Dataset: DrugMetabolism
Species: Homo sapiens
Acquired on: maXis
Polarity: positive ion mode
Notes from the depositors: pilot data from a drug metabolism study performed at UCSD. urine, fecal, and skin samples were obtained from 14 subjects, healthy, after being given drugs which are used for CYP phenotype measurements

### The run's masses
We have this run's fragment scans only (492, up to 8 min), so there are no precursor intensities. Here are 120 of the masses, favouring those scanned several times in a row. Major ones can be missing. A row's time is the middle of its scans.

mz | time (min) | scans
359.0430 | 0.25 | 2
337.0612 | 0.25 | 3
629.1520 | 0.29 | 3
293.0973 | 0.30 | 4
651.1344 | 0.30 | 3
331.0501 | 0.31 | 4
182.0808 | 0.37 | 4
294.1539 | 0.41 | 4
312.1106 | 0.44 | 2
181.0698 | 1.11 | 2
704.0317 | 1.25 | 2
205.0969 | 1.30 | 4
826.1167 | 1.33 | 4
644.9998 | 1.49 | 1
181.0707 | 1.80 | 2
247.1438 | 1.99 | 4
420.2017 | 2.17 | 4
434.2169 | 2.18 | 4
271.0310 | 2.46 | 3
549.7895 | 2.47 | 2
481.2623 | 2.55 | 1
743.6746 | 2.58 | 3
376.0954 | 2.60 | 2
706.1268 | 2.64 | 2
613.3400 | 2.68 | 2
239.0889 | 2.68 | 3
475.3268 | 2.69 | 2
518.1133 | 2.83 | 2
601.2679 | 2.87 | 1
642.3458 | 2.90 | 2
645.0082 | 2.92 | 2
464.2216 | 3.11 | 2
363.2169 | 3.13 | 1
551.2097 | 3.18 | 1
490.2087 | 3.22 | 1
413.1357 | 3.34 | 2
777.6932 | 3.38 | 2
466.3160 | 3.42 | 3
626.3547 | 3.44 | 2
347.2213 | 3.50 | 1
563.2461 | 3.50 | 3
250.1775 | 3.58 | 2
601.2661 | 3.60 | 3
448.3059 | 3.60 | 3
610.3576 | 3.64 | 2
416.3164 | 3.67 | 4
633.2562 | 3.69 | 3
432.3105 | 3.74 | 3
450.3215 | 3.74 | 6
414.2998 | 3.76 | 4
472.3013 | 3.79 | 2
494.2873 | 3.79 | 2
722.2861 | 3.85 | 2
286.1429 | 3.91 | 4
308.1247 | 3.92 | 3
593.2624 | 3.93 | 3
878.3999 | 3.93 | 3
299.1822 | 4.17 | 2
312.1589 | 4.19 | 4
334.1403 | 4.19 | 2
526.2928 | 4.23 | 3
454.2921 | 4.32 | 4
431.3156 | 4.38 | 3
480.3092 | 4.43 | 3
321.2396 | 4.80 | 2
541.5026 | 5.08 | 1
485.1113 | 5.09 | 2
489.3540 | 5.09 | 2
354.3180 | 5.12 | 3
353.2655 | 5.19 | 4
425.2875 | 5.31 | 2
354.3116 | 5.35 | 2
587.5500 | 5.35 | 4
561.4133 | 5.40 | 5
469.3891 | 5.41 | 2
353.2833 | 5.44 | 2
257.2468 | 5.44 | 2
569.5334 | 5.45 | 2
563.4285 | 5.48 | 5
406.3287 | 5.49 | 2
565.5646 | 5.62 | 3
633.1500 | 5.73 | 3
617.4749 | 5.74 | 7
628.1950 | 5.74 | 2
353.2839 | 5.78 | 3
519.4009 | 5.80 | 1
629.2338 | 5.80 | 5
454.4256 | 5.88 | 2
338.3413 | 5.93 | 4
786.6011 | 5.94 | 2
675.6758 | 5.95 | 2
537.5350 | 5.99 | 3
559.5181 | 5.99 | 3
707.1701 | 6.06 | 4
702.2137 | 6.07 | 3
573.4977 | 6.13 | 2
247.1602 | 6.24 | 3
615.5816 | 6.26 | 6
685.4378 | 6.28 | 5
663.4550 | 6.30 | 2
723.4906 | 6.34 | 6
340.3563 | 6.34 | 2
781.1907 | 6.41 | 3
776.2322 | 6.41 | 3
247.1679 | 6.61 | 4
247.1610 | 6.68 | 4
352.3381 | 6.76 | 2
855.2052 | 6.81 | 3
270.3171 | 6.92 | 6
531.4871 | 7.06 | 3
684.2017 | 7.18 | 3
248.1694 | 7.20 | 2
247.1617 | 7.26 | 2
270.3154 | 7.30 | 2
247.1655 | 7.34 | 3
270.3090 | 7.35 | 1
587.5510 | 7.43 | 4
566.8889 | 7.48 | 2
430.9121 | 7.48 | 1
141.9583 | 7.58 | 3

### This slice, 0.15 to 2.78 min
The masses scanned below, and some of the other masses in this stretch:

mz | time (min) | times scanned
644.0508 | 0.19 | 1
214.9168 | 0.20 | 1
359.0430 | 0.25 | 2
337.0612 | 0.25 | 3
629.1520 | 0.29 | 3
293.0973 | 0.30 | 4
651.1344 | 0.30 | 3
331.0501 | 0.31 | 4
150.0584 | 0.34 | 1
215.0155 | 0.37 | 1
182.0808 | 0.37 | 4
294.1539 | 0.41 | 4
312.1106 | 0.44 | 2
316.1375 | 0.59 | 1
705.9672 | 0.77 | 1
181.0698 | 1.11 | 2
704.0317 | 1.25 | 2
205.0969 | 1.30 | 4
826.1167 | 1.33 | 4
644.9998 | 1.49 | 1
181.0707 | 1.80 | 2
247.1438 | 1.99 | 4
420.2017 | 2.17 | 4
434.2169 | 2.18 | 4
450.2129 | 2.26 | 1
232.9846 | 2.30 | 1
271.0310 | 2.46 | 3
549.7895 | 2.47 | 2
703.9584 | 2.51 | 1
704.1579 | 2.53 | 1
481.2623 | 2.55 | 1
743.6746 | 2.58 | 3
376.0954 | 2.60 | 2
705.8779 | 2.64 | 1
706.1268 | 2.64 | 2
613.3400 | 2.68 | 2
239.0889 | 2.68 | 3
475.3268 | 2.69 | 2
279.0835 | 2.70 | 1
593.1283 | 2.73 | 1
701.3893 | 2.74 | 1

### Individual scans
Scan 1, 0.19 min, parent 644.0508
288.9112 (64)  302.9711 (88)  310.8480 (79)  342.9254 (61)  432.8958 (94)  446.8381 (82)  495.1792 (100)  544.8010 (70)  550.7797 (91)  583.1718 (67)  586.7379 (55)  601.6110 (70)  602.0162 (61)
Reads as inorganic or metal-containing ion.

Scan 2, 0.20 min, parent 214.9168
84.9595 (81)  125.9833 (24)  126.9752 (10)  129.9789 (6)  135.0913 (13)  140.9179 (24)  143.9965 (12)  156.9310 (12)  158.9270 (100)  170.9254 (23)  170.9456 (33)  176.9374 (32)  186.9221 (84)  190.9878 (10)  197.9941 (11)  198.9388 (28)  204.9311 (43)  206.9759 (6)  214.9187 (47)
Reads as inorganic or metal-containing ion.

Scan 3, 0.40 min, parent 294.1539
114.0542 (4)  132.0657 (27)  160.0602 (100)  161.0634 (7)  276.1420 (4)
C12H24NO7+; most likely C12H23NO7 as [M+H]+. No structure assigned.
Assigned peaks:
160.0602 C6H10NO4+
132.0657 C5H10NO3+
114.0542 C5H8NO2+

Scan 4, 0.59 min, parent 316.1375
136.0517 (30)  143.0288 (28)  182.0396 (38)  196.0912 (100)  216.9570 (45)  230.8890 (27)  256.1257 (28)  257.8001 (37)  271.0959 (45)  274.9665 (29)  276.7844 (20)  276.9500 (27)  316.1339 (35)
Tentative composition C12H23NNaO7+. A better scan would help confirm this.

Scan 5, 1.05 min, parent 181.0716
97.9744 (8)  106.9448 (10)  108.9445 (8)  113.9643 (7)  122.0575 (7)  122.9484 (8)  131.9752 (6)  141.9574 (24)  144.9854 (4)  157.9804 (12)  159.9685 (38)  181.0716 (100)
The ion is C7H9N4O2+. A better scan would help confirm this.

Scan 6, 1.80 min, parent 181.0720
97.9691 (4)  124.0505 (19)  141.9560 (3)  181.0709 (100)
[M+H]+ of C7H8N4O2, probably Theophylline, Cn1c(=O)c2[nH]cnc2n(C)c1=O.
Structure candidates for C7H8N4O2 [M+H]+, most likely first:
Theophylline, Cn1c(=O)c2[nH]cnc2n(C)c1=O, p=77%
Paraxanthine, Cn1c(O)nc2ncn(C)c2c1=O, p=11%
not listed, p=12%
Assigned peaks:
181.0709 C7H9N4O2+ precursor
124.0505 C5H6N3O+ (loss of C2H3NO)

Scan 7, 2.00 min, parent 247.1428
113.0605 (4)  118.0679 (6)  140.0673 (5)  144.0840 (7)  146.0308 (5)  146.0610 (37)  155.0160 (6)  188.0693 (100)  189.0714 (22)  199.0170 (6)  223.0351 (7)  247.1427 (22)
The ion is C14H19N2O2+. A better scan would help confirm this.
Assigned peaks:
247.1427 C14H19N2O2+ precursor
188.0693 C11H10NO2+ (loss of C3H9N)
113.0605 C6H9O2+

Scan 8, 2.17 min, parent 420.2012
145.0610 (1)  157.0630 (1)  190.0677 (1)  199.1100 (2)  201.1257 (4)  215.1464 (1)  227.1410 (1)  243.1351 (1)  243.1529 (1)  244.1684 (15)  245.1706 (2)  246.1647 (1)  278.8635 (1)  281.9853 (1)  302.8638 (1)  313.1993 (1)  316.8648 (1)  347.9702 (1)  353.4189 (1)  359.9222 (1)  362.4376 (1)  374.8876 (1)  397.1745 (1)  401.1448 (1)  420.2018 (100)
[M+H]+ of C22H29NO7; a weak lead is O=C(O)C1OC(Oc2ccc3c(c2)C24CCCCC2C(C3)NCC4)C(O)C(O)C1O or something close to it. A better scan would help confirm this.
Assigned peaks:
420.2018 C22H30NO7+ precursor
244.1684 C16H22NO+

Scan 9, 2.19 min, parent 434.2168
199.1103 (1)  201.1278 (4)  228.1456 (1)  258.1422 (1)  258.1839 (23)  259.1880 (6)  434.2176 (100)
Tentative composition C23H32NO7+. A better scan would help confirm this.
Structure candidates for C23H31NO7 [M+H]+, most likely first:
dextrorphan O-glucuronide, CN1CCC23CCCCC2C1Cc1ccc(OC2OC(C(=O)O)C(O)C(O)C2O)cc13, p=24%
CN1CCC23CCC1CC2CCc1ccc(OC2OC(C(=O)O)C(O)C(O)C2O)cc13, p=3%
not listed, p=73%
Assigned peaks:
434.2176 C23H32NO7+ precursor
258.1839 C17H24NO+
201.1278 C14H17O+

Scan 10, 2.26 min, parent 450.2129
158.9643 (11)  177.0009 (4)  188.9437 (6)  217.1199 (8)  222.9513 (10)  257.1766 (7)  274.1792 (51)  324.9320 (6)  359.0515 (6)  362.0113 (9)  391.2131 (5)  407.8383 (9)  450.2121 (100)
Tentative composition C23H32NO8+. A better scan would help confirm this.

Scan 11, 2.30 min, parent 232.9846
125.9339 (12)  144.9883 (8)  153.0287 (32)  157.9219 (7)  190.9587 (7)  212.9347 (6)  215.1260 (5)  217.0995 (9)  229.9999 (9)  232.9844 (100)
Precursor loses SO3 to 153.0287. Fragments with one fitting formula: 153.0287 C6H5N2O3+.

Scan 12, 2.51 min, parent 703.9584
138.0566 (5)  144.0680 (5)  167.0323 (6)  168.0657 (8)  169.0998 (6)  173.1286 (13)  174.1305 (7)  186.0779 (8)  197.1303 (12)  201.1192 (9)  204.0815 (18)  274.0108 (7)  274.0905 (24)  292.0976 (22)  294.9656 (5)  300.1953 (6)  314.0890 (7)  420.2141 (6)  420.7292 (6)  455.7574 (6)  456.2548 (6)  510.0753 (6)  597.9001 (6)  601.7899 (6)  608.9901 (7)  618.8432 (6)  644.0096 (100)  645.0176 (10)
Fragments with one fitting formula: 168.0657 C8H10NO3+.

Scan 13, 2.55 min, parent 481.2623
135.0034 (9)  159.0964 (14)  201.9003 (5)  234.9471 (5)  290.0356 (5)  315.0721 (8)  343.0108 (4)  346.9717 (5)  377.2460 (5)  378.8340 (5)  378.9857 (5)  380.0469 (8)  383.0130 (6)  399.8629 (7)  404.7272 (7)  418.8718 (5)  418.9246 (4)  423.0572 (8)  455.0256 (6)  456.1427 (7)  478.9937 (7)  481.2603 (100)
Tentative composition C20H42NaO11+. Another ion of the same compound would help confirm this.

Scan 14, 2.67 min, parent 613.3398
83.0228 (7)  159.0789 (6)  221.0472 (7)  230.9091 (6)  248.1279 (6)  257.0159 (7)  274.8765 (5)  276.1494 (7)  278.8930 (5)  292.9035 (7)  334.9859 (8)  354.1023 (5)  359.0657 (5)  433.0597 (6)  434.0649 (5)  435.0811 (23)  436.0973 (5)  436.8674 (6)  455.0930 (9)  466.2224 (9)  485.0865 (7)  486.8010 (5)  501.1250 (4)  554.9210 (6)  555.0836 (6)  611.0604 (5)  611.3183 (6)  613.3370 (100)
Tentative composition C26H54NaO14+. Another ion of the same compound would help confirm this.

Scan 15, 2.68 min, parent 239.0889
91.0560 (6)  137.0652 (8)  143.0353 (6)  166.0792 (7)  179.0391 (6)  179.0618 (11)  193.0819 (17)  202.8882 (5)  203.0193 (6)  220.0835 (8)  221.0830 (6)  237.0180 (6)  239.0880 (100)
Tentative composition C10H16NaO5+. Another ion of the same compound would help confirm this.

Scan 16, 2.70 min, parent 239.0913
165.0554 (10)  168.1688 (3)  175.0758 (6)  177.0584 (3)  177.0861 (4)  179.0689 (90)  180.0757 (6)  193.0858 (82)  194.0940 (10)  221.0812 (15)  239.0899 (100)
C12H15O5+; most likely C12H14O5 as [M+H]+. No structure assigned. A better scan would help confirm this.
Structure candidates for C12H14O5 [M+H]+, most likely first:
3-carboxy-4-methyl-5-propylene-2-furanpropanoic acid, CC=Cc1oc(CCC(=O)O)c(C(=O)O)c1C, p=32%
3,4-dimethyl-5-carboxyethyl-2-furanacrylic acid, Cc1c(C=CC(=O)O)oc(CCC(=O)O)c1C, p=13%
CC1=CC(=O)C(CC(=O)O)(CC(=O)O)C(C)=C1, p=3%
CC1=CC=C(C)C(CC(=O)O)(CC(=O)O)C1=O, p=3%
not listed, p=49%
Assigned peaks:
239.0899 C12H15O5+ precursor
221.0812 C12H13O4+ (loss of H2O)
194.0940 C11H14O3+•
193.0858 C11H13O3+ (loss of CH2O2)
175.0758 C11H11O2+ (loss of CH2O2 + H2O)

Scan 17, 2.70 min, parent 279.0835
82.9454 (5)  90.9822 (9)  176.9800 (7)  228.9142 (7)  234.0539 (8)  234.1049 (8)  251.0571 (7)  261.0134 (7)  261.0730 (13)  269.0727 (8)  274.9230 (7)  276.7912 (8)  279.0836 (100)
Tentative composition C12H16NaO6+.

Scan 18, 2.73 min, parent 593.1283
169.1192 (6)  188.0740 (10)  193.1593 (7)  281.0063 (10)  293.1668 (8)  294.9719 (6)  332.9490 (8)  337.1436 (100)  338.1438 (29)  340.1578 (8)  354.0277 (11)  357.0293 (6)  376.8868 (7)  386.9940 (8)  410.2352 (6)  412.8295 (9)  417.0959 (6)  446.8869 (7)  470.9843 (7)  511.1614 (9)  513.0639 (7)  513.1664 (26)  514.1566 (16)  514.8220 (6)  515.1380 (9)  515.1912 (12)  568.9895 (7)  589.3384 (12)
Tentative composition C25H30NaO13S+. A better scan would help confirm this.

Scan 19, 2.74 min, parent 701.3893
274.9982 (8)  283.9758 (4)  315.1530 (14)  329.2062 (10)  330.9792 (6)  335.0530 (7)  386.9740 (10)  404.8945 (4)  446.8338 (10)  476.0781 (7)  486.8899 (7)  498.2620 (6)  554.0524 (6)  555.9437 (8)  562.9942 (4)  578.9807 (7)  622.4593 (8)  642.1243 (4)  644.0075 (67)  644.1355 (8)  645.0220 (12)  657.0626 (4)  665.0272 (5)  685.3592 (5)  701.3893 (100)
Tentative composition C30H62NaO16+. Another ion of the same compound would help confirm this. Some main peaks are unassigned, so the spectrum may be mixed.

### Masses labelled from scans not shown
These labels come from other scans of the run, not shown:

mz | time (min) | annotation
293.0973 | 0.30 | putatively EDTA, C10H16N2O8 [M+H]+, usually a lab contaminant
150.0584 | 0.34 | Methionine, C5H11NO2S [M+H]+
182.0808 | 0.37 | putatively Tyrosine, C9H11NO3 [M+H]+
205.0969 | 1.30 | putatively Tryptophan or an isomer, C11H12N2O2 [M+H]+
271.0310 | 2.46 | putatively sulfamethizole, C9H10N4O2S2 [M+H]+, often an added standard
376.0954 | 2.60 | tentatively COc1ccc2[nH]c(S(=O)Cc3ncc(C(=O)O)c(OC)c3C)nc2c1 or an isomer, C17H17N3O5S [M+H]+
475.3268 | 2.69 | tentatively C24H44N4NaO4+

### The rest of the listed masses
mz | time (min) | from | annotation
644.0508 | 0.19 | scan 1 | probably an inorganic or metal-containing ion
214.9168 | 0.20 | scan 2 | probably an inorganic or metal-containing ion
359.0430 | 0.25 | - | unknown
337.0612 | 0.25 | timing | probably [M+2Na-H]+ of the molecule that gives 293.0973 (putatively EDTA), usually a lab contaminant
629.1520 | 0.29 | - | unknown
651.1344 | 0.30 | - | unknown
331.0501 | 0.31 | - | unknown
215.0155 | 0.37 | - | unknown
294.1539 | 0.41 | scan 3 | probably C12H23NO7 [M+H]+
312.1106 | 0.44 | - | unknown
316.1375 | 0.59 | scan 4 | tentatively C12H23NNaO7+
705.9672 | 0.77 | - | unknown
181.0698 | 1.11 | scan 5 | probably C7H9N4O2+
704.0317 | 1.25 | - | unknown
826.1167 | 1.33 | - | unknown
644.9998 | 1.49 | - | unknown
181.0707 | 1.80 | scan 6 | likely Theophylline, C7H8N4O2 [M+H]+
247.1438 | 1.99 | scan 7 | probably C14H19N2O2+
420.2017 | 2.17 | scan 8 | tentatively O=C(O)C1OC(Oc2ccc3c(c2)C24CCCCC2C(C3)NCC4)C(O)C(O)C1O or an isomer, C22H29NO7 [M+H]+
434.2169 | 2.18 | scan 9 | tentatively C23H32NO7+
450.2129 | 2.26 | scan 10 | tentatively C23H32NO8+
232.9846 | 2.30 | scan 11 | unknown
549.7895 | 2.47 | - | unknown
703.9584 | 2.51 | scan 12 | unknown
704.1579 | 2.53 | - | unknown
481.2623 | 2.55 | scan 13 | tentatively C20H42NaO11+
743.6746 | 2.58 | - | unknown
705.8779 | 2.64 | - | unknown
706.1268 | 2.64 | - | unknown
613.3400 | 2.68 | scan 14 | tentatively C26H54NaO14+
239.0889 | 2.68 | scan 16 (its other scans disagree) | probably C12H14O5 [M+H]+
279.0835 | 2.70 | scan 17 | tentatively C12H16NaO6+
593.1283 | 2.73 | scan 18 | tentatively C25H30NaO13S+
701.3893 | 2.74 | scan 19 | tentatively C30H62NaO16+ (the spectrum may be mixed)

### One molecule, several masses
- At 0.30 min, 2 masses probably come from one molecule, putatively EDTA (C10H16N2O8), usually a lab contaminant: 293.0973 [M+H]+ and 337.0612 [M+2Na-H]+.